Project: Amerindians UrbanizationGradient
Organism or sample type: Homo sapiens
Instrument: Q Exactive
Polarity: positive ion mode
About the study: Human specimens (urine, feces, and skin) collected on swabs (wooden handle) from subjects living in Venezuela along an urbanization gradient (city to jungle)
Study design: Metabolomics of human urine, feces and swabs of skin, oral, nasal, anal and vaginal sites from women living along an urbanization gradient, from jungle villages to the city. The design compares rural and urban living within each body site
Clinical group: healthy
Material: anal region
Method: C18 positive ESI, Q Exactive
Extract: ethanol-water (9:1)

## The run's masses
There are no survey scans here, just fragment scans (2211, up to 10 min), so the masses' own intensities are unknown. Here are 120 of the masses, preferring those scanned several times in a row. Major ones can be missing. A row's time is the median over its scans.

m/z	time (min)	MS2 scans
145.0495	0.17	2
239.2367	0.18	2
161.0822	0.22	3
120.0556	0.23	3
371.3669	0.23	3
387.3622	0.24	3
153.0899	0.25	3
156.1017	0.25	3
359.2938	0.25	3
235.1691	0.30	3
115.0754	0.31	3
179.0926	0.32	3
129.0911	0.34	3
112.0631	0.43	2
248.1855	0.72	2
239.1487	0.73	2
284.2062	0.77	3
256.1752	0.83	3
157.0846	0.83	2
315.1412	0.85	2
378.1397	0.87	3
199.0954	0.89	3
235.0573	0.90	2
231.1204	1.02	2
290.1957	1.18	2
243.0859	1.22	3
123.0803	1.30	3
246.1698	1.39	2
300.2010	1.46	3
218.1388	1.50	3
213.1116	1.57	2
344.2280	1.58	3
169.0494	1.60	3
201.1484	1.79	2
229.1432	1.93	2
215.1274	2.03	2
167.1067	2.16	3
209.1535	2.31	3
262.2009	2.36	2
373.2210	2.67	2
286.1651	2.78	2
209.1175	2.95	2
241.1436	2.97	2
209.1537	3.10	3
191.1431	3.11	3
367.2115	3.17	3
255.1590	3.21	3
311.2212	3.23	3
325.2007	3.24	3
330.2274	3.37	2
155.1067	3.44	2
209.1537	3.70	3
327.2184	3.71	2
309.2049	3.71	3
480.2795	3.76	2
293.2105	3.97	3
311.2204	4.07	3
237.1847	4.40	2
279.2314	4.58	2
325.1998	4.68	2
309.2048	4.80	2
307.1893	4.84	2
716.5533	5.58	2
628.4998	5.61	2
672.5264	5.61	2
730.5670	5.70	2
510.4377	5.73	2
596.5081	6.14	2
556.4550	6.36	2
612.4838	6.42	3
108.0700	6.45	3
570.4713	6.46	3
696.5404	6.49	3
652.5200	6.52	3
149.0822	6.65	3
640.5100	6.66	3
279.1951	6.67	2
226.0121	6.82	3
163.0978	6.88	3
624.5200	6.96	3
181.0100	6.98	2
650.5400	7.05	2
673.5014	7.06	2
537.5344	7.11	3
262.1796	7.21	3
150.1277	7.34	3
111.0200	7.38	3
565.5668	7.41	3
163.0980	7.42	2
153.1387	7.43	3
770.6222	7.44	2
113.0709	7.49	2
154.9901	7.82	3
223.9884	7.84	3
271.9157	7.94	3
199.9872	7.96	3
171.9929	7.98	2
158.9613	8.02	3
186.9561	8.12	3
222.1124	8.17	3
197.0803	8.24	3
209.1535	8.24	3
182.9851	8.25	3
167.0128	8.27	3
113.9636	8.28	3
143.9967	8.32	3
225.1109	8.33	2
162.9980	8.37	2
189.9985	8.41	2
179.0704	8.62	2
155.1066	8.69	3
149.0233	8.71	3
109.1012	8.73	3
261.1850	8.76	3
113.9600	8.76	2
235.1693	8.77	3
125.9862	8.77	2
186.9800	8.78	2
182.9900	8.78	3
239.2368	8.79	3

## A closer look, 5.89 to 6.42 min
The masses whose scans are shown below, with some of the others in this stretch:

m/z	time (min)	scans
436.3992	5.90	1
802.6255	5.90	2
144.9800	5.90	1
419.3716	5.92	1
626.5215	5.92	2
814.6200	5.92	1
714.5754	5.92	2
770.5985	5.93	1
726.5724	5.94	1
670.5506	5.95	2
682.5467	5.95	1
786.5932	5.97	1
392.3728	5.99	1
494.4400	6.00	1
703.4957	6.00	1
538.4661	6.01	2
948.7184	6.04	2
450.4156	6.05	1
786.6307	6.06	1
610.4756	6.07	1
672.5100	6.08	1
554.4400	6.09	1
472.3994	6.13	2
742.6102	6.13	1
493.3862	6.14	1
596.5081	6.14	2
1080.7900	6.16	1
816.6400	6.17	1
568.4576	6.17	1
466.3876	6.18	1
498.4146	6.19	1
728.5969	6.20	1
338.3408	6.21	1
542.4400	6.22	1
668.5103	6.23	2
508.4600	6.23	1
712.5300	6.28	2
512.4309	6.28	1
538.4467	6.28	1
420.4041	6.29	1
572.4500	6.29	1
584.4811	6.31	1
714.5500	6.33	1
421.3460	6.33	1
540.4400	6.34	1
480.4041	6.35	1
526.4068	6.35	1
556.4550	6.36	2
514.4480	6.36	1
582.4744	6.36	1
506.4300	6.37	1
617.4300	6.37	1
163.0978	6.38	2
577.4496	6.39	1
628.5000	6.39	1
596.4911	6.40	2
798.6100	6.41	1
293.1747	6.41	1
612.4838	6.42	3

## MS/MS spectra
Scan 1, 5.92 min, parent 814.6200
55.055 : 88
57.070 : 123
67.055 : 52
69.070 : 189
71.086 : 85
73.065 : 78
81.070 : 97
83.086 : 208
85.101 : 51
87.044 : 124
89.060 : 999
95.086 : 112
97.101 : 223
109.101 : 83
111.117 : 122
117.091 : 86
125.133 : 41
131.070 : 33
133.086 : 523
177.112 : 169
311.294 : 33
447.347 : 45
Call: C42H88NO13+; most likely C42H84O13 as [M+NH4]+. No structure assigned. Likely class: Organooxygen compounds.
Peak assignments: 55.055: C4H7+; 57.070: C4H9+; 67.055: C5H7+; 69.070: C5H9+; 71.086: C5H11+; 73.065: C4H9O+; 81.070: C6H9+; 83.086: C6H11+; 85.101: C6H13+; 87.044: C4H7O2+; 89.060: C4H9O2+; 95.086: C7H11+; 97.101: C7H13+; 109.101: C8H13+; 111.117: C8H15+; 117.091: C6H13O2+; 125.133: C9H17+; 177.112: C8H17O4+; 447.347: C28H47O4+
Chance of each structure for C42H84O13 [M+NH4]+: CCCCCCCCC=CCCCCCCCCOCCOCCOCCOCCOCCOCCOCCOCCOCCOCCOCCOCCO (in silico) (14%); other (86%)

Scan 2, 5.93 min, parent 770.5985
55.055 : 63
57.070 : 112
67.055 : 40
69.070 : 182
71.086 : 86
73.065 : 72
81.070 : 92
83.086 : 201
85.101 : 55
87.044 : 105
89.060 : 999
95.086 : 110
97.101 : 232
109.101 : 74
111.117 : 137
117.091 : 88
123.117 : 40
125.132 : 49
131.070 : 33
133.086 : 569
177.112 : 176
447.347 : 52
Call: C40H84NO12+; most likely C40H80O12 as [M+NH4]+. No structure assigned.
Peak assignments: 55.055: C4H7+; 57.070: C4H9+; 67.055: C5H7+; 69.070: C5H9+; 71.086: C5H11+; 73.065: C4H9O+; 81.070: C6H9+; 83.086: C6H11+; 85.101: C6H13+; 87.044: C4H7O2+; 89.060: C4H9O2+; 95.086: C7H11+; 97.101: C7H13+; 109.101: C8H13+; 111.117: C8H15+; 117.091: C6H13O2+; 125.132: C9H17+; 177.112: C8H17O4+
Chance of each structure for C40H80O12 [M+NH4]+: CCCCCCCCC=CCCCCCCCCOCCOCCOCCOCCOCCOCCOCCOCCOCCOCCOCCO (in silico) (20%); other (80%)

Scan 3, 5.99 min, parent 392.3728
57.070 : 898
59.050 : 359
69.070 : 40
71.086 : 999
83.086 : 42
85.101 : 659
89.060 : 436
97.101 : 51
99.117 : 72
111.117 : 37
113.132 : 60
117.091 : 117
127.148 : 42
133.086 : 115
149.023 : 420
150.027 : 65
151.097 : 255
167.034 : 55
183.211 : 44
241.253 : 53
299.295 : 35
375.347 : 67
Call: C22H50NO4+; most likely C22H46O4 as [M+NH4]+. No structure assigned.
Peak assignments: 57.070: C4H9+; 59.050: C3H7O+; 71.086: C5H11+; 83.086: C6H11+; 85.101: C6H13+; 97.101: C7H13+; 99.117: C7H15+; 113.132: C8H17+; 117.091: C6H13O2+; 127.148: C9H19+; 151.097: C6H15O4+; 183.211: C13H27+; 375.347: C22H47O4+ (loss of NH3)
Chance of each structure for C22H46O4 [M+NH4]+: CCCCCCCCCCCCCOCC(C)OCC(C)OCC(C)O (in silico) (10%); other (90%)

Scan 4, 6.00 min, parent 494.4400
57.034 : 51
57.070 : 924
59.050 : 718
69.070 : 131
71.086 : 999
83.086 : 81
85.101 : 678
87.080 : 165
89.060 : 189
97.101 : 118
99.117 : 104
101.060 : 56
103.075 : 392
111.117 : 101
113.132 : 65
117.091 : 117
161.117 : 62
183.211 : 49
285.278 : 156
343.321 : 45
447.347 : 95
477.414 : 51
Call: C27H60NO6+; most likely C27H56O6 as [M+NH4]+. No structure assigned.
Peak assignments: 57.034: C3H5O+; 57.070: C4H9+; 59.050: C3H7O+; 69.070: C5H9+; 71.086: C5H11+; 83.086: C6H11+; 85.101: C6H13+; 87.080: C5H11O+; 97.101: C7H13+; 99.117: C7H15+; 101.060: C5H9O2+; 103.075: C5H11O2+; 111.117: C8H15+; 113.132: C8H17+; 117.091: C6H13O2+; 161.117: C8H17O3+; 183.211: C13H27+; 477.414: C27H57O6+ (loss of NH3)
Chance of each structure for C27H56O6 [M+NH4]+: CCCCCCCCCCCCOCC(C)OCC(C)OCC(C)OCC(C)OCC(C)O (in silico) (19%); CCCCCCCCCCCCOC(C)COC(C)COC(C)COC(C)COC(C)CO (12%); other (69%)

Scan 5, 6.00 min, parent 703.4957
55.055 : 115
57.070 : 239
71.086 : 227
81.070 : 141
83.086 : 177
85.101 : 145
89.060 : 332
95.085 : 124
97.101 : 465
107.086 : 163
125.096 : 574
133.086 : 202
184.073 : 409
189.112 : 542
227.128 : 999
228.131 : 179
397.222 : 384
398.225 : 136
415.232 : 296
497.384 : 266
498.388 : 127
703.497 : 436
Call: Fragments with one fitting formula: 107.086 C8H11+, 97.101 C7H13+, 95.085 C7H11+, 89.060 C4H9O2+, 85.101 C6H13+, 83.086 C6H11+, 81.070 C6H9+, 71.086 C5H11+, 57.070 C4H9+, 55.055 C4H7+. Often a marker: 89.060 (polyethylene glycol unit); isomers are possible. Formula: undetermined. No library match.

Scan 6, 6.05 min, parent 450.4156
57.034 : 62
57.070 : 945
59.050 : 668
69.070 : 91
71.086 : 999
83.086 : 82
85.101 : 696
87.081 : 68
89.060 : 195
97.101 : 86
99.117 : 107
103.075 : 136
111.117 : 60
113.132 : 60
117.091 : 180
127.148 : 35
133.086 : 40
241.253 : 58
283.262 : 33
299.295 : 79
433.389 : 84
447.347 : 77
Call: C25H56NO5+; most likely C25H52O5 as [M+NH4]+. No structure assigned.
Peak assignments: 57.034: C3H5O+; 57.070: C4H9+; 59.050: C3H7O+; 69.070: C5H9+; 71.086: C5H11+; 83.086: C6H11+; 85.101: C6H13+; 87.081: C5H11O+; 97.101: C7H13+; 99.117: C7H15+; 103.075: C5H11O2+; 111.117: C8H15+; 113.132: C8H17+; 117.091: C6H13O2+; 241.253: C16H33O+; 433.389: C25H53O5+ (loss of NH3)
Chance of each structure for C25H52O5 [M+NH4]+: CCCCCCCCCCCCCOCC(C)OCC(C)OCC(C)OCC(C)O (in silico) (19%); other (81%)

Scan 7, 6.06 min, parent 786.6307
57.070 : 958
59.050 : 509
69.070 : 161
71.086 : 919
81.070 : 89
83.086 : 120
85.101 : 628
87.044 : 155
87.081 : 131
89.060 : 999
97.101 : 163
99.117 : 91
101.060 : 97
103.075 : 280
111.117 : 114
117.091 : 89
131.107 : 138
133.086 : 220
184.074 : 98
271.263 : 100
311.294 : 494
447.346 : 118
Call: C41H88NO12+; most likely C41H84O12 as [M+NH4]+. No structure assigned.
Peak assignments: 57.070: C4H9+; 59.050: C3H7O+; 69.070: C5H9+; 71.086: C5H11+; 81.070: C6H9+; 83.086: C6H11+; 85.101: C6H13+; 87.044: C4H7O2+; 87.081: C5H11O+; 97.101: C7H13+; 99.117: C7H15+; 101.060: C5H9O2+; 103.075: C5H11O2+; 111.117: C8H15+; 117.091: C6H13O2+; 131.107: C7H15O2+; 271.263: C17H35O2+; 311.294: C20H39O2+
Chance of each structure for C41H84O12 [M+NH4]+: CCCCCCCCCCCCOCC(C)OCC(C)OCC(C)OCC(C)OCC(C)OCC(C)OCC(C)OCCOCCOCCOCCO (in silico) (9%); CCCCCCCCCCCCCCOCC(C)OCC(C)OCC(C)OCC(C)OCC(C)OCCOCCOCCOCCOCCOCCO (7%); CCCCCCCCCCCCCOCC(C)OCC(C)OCC(C)OCC(C)OCC(C)OCC(C)OCCOCCOCCOCCOCCO (7%); other (77%)

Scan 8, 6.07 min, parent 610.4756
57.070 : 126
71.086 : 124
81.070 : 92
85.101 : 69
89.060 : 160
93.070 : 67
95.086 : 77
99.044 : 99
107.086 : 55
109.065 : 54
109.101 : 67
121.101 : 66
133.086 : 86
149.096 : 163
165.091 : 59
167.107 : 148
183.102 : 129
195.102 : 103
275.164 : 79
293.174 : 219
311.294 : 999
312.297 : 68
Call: Fragments with one fitting formula: 149.096 C10H13O+, 109.101 C8H13+, 107.086 C8H11+, 99.044 C5H7O2+, 95.086 C7H11+, 93.070 C7H9+, 89.060 C4H9O2+, 85.101 C6H13+, 81.070 C6H9+, 71.086 C5H11+, 57.070 C4H9+. Often a marker: 89.060 (polyethylene glycol unit); isomers are possible. Formula: undetermined. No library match.

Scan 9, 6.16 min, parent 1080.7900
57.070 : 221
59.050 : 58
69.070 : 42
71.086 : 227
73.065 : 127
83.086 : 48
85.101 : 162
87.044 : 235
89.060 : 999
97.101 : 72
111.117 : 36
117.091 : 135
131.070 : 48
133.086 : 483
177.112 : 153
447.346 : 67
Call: C54H114NO19+; most likely C54H110O19 as [M+NH4]+. No structure assigned.
Peak assignments: 57.070: C4H9+; 59.050: C3H7O+; 69.070: C5H9+; 71.086: C5H11+; 73.065: C4H9O+; 83.086: C6H11+; 85.101: C6H13+; 87.044: C4H7O2+; 89.060: C4H9O2+; 97.101: C7H13+; 117.091: C6H13O2+; 131.070: C6H11O3+; 177.112: C8H17O4+; 447.346: C28H47O4+
Chance of each structure for C54H110O19 [M+NH4]+: CCCCCCCCCCCCCCCCCCOCCOCCOCCOCCOCCOCCOCCOCCOCCOCCOCCOCCOCCOCCOCCOCCOCCOCCO (44%); other (56%)

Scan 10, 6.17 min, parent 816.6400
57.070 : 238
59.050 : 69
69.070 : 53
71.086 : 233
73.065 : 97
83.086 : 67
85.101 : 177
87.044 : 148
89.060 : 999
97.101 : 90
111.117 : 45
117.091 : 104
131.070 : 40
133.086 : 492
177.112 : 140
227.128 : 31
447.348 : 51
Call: C42H90NO13+; most likely C42H86O13 as [M+NH4]+. No structure assigned.
Peak assignments: 57.070: C4H9+; 59.050: C3H7O+; 69.070: C5H9+; 71.086: C5H11+; 73.065: C4H9O+; 83.086: C6H11+; 85.101: C6H13+; 87.044: C4H7O2+; 89.060: C4H9O2+; 97.101: C7H13+; 111.117: C8H15+; 117.091: C6H13O2+; 177.112: C8H17O4+; 447.348: C28H47O4+
Chance of each structure for C42H86O13 [M+NH4]+: CCCCCCCCCCCCCCCCCCOCCOCCOCCOCCOCCOCCOCCOCCOCCOCCOCCOCCO (49%); other (51%)

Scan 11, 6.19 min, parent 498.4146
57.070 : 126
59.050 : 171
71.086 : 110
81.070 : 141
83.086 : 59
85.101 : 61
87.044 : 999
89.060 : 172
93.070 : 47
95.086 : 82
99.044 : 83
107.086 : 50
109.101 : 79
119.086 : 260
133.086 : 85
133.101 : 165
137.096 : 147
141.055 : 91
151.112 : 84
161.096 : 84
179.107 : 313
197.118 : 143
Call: Tentative composition C29H56NO5+. Another ion of the same compound would help confirm this.
Peak assignments: 57.070: C4H9+; 59.050: C3H7O+; 71.086: C5H11+; 81.070: C6H9+; 83.086: C6H11+; 85.101: C6H13+; 87.044: C4H7O2+; 93.070: C7H9+; 95.086: C7H11+; 99.044: C5H7O2+; 107.086: C8H11+; 109.101: C8H13+; 119.086: C9H11+; 137.096: C9H13O+; 141.055: C7H9O3+; 151.112: C10H15O+; 161.096: C11H13O+; 179.107: C11H15O2+; 197.118: C11H17O3+

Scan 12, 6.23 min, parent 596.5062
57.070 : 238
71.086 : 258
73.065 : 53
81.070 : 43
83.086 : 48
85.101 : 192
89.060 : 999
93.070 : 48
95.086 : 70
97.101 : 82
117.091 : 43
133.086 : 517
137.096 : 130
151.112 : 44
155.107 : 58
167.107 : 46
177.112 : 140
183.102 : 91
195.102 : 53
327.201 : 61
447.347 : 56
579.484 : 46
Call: C32H70NO8+; most likely C32H66O8 as [M+NH4]+. No structure assigned.
Peak assignments: 57.070: C4H9+; 71.086: C5H11+; 73.065: C4H9O+; 81.070: C6H9+; 83.086: C6H11+; 85.101: C6H13+; 93.070: C7H9+; 95.086: C7H11+; 97.101: C7H13+; 117.091: C6H13O2+; 137.096: C9H13O+; 151.112: C10H15O+; 155.107: C9H15O2+; 167.107: C10H15O2+; 183.102: C10H15O3+; 195.102: C11H15O3+; 327.201: C14H31O8+; 579.484: C32H67O8+ (loss of NH3)
Chance of each structure for C32H66O8 [M+NH4]+: CCCCCCCCCCCCCCCCCCOCCOCCOCCOCCOCCOCCOCCO (51%); other (49%)

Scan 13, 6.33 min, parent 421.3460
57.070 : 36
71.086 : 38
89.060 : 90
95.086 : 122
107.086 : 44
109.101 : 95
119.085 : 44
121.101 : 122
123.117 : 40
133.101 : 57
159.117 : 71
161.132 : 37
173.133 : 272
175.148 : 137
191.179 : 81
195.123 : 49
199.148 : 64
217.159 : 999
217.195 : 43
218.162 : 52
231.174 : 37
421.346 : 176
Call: Composition C30H45O+; not identified further.
Peak assignments: 95.086: C7H11+; 107.086: C8H11+; 109.101: C8H13+; 119.085: C9H11+; 123.117: C9H15+; 159.117: C12H15+; 173.133: C13H17+; 175.148: C13H19+; 191.179: C14H23+; 199.148: C15H19+; 217.159: C15H21O+; 217.195: C16H25+; 421.346: C30H45O+ (precursor)

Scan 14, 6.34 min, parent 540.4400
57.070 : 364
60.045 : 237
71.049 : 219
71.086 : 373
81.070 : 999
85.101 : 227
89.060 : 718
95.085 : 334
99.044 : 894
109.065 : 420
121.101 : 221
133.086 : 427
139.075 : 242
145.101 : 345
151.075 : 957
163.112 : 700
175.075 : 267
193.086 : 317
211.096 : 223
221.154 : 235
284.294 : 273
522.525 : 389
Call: Fragments with one fitting formula: 145.101 C11H13+, 109.065 C7H9O+, 99.044 C5H7O2+, 95.085 C7H11+, 89.060 C4H9O2+, 85.101 C6H13+, 81.070 C6H9+, 71.086 C5H11+, 71.049 C4H7O+, 60.045 C2H6NO+, 57.070 C4H9+. Often a marker: 89.060 (polyethylene glycol unit); isomers are possible. Formula: undetermined. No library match.

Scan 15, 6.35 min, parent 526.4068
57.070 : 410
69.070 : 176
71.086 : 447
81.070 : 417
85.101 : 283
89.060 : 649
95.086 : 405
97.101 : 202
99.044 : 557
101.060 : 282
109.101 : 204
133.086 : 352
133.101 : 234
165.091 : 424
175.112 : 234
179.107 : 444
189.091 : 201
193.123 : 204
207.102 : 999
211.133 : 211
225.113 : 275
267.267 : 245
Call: C30H56NO6+; most likely C30H52O6 as [M+NH4]+. No structure assigned. This scan alone may not settle the call.
Peak assignments: 57.070: C4H9+; 69.070: C5H9+; 71.086: C5H11+; 81.070: C6H9+; 85.101: C6H13+; 95.086: C7H11+; 97.101: C7H13+; 99.044: C5H7O2+; 101.060: C5H9O2+; 109.101: C8H13+; 165.091: C10H13O2+; 175.112: C12H15O+; 179.107: C11H15O2+; 189.091: C12H13O2+; 193.123: C12H17O2+; 207.102: C12H15O3+; 211.133: C12H19O3+; 225.113: C12H17O4+; 267.267: C18H35O+

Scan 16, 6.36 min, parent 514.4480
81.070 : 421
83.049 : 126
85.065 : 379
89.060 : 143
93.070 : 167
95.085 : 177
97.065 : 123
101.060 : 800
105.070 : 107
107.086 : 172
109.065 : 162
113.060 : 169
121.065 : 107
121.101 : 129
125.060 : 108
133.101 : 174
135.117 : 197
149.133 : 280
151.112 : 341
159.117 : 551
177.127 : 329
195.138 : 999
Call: Tentative formulas, best first: C30H60NO5+, score 0.68. If C30H60NO5+: assigned product ions: 195.138 C12H19O2+, 177.127 C12H17O+, 159.117 C12H15+, 151.112 C10H15O+, 149.133 C11H17+, 135.117 C10H15+, 125.060 C7H9O2+, 121.065 C8H9O+, 113.060 C6H9O2+, 109.065 C7H9O+, 107.086 C8H11+, 105.070 C8H9+, 101.060 C5H9O2+, 97.065 C6H9O+, 95.085 C7H11+, 93.070 C7H9+, 85.065 C5H9O+, 83.049 C5H7O+, 81.070 C6H9+. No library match.

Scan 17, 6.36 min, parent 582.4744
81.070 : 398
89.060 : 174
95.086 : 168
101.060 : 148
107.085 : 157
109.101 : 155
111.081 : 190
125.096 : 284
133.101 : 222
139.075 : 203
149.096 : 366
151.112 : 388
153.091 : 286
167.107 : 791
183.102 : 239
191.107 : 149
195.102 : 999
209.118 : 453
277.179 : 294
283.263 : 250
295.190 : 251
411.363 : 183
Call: Tentative formulas, best first: C34H64NO6+, score 0.59. If C34H64NO6+: fragment formulas: 295.190 C17H27O4+, 283.263 C18H35O2+, 277.179 C17H25O3+, 209.118 C12H17O3+, 195.102 C11H15O3+, 191.107 C12H15O2+, 183.102 C10H15O3+, 167.107 C10H15O2+, 153.091 C9H13O2+, 151.112 C10H15O+, 149.096 C10H13O+, 139.075 C8H11O2+, 111.081 C7H11O+, 109.101 C8H13+, 107.085 C8H11+, 101.060 C5H9O2+, 95.086 C7H11+, 81.070 C6H9+. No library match.

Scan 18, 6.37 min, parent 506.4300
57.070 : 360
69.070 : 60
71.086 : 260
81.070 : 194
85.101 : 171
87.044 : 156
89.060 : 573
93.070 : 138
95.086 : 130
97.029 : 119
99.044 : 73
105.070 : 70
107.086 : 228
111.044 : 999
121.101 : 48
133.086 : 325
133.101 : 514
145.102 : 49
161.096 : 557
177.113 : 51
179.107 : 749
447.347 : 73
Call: Fragments with one fitting formula: 111.044 C6H7O2+, 107.086 C8H11+, 105.070 C8H9+, 99.044 C5H7O2+, 97.029 C5H5O2+, 95.086 C7H11+, 93.070 C7H9+, 89.060 C4H9O2+, 87.044 C4H7O2+, 85.101 C6H13+, 81.070 C6H9+, 71.086 C5H11+, 69.070 C5H9+, 57.070 C4H9+. Often a marker: 89.060 (polyethylene glycol unit); isomers are possible. Formula: undetermined. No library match.

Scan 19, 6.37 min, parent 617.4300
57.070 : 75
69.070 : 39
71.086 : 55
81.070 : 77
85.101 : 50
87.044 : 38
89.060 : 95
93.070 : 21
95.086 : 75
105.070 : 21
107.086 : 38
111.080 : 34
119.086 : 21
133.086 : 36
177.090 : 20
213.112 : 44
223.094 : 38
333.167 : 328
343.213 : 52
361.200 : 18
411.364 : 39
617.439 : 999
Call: Fragments with one fitting formula: 119.086 C9H11+, 111.080 C7H11O+, 107.086 C8H11+, 105.070 C8H9+, 95.086 C7H11+, 93.070 C7H9+, 89.060 C4H9O2+, 87.044 C4H7O2+, 85.101 C6H13+, 81.070 C6H9+, 71.086 C5H11+, 69.070 C5H9+, 57.070 C4H9+. Often a marker: 89.060 (polyethylene glycol unit); isomers are possible. Formula: undetermined. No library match.

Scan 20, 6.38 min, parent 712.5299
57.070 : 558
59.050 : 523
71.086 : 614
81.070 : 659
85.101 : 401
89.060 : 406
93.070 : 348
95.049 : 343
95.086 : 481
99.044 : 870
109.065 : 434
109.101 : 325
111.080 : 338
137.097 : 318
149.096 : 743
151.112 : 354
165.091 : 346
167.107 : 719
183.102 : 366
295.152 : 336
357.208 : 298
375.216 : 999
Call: Fragments with one fitting formula: 149.096 C10H13O+, 137.097 C9H13O+, 109.101 C8H13+, 109.065 C7H9O+, 99.044 C5H7O2+, 95.086 C7H11+, 95.049 C6H7O+, 93.070 C7H9+, 89.060 C4H9O2+, 85.101 C6H13+, 81.070 C6H9+, 71.086 C5H11+, 59.050 C3H7O+, 57.070 C4H9+. Often a marker: 89.060 (polyethylene glycol unit); isomers are possible. Formula: undetermined. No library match.

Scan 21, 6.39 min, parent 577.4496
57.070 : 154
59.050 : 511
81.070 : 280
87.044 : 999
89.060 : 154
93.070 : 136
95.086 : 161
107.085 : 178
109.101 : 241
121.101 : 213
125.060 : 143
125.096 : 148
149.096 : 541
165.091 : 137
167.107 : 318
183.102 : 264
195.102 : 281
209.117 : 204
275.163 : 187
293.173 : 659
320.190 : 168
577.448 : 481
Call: Fragments with one fitting formula: 109.101 C8H13+, 107.085 C8H11+, 95.086 C7H11+, 93.070 C7H9+, 89.060 C4H9O2+, 87.044 C4H7O2+, 81.070 C6H9+, 59.050 C3H7O+, 57.070 C4H9+. Often a marker: 89.060 (polyethylene glycol unit); isomers are possible. Formula: undetermined. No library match.

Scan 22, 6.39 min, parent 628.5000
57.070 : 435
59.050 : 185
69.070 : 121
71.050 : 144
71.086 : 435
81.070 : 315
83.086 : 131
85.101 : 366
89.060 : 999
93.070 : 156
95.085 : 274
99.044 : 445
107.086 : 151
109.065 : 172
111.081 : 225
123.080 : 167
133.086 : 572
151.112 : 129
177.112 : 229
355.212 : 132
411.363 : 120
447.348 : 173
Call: Tentative composition C32H70NO10+.
Peak assignments: 57.070: C4H9+; 59.050: C3H7O+; 69.070: C5H9+; 71.050: C4H7O+; 71.086: C5H11+; 81.070: C6H9+; 83.086: C6H11+; 85.101: C6H13+; 89.060: C4H9O2+; 93.070: C7H9+; 95.085: C7H11+; 99.044: C5H7O2+; 107.086: C8H11+; 109.065: C7H9O+; 111.081: C7H11O+; 151.112: C10H15O+; 177.112: C8H17O4+
Chance of each structure for C32H66O10 [M+NH4]+: CCCCCCCCCCCCCCOCCOCCOCCOCCOCCOCCOCCOCCOCCO (42%); other (58%)

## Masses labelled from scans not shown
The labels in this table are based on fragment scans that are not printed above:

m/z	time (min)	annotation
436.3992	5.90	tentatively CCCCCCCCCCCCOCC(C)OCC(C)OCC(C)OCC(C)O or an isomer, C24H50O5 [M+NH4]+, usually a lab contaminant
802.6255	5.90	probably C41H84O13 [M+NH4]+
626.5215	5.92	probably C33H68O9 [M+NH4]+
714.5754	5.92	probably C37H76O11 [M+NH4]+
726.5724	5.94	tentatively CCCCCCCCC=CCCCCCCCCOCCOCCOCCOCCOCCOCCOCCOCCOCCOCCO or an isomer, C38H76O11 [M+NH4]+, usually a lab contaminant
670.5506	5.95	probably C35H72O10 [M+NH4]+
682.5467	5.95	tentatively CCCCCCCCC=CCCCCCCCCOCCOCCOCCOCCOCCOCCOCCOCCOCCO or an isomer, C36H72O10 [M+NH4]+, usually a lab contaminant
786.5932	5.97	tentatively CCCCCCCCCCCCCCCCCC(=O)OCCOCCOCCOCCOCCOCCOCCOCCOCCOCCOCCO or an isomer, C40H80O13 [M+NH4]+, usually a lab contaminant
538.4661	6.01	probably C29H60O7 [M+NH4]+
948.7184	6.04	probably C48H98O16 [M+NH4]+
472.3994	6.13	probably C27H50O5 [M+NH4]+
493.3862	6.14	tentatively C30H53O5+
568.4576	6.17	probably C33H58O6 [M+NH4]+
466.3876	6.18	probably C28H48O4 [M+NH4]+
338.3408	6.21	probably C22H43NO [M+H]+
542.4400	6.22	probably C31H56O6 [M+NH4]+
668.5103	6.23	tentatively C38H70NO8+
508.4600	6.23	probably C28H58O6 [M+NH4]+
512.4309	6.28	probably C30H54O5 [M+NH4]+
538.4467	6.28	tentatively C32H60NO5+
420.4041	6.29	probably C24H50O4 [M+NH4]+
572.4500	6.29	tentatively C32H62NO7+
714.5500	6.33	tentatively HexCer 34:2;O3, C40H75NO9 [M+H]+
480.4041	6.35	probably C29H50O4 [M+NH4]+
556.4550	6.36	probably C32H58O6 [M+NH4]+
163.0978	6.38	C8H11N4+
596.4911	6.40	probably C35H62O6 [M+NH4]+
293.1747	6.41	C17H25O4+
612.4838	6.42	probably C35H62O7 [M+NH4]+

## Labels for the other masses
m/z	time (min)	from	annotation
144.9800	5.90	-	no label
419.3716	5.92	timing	probably [M+H]+ of the molecule that gives 436.3992 (tentatively CCCCCCCCCCCCOCC(C)OCC(C)OCC(C)OCC(C)O or an isomer), usually a lab contaminant
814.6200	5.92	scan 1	probably C42H84O13 [M+NH4]+
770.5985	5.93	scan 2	probably C40H80O12 [M+NH4]+
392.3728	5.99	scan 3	probably C22H46O4 [M+NH4]+
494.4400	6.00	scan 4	probably C27H56O6 [M+NH4]+
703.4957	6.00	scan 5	no label
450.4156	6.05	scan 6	probably C25H52O5 [M+NH4]+
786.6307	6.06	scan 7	probably C41H84O12 [M+NH4]+
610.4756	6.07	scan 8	no label
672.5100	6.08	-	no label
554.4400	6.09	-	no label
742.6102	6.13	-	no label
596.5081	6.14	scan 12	probably C32H66O8 [M+NH4]+
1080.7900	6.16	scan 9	probably C54H110O19 [M+NH4]+
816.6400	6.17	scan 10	probably C42H86O13 [M+NH4]+
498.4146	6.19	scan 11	tentatively C29H56NO5+
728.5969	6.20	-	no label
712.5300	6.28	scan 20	no label
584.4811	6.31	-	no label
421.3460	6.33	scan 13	C30H45O+
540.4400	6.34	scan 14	no label
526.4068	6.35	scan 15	probably C30H52O6 [M+NH4]+
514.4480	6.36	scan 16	no label
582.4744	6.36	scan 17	no label
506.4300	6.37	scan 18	no label
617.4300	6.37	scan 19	no label
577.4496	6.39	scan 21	no label
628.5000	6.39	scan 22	tentatively C32H70NO10+
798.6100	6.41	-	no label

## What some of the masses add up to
- At 5.90 min, 2 masses probably come from one molecule, tentatively CCCCCCCCCCCCOCC(C)OCC(C)OCC(C)OCC(C)O or an isomer (C24H50O5), usually a lab contaminant: 436.3992 [M+NH4]+ and 419.3716 [M+H]+.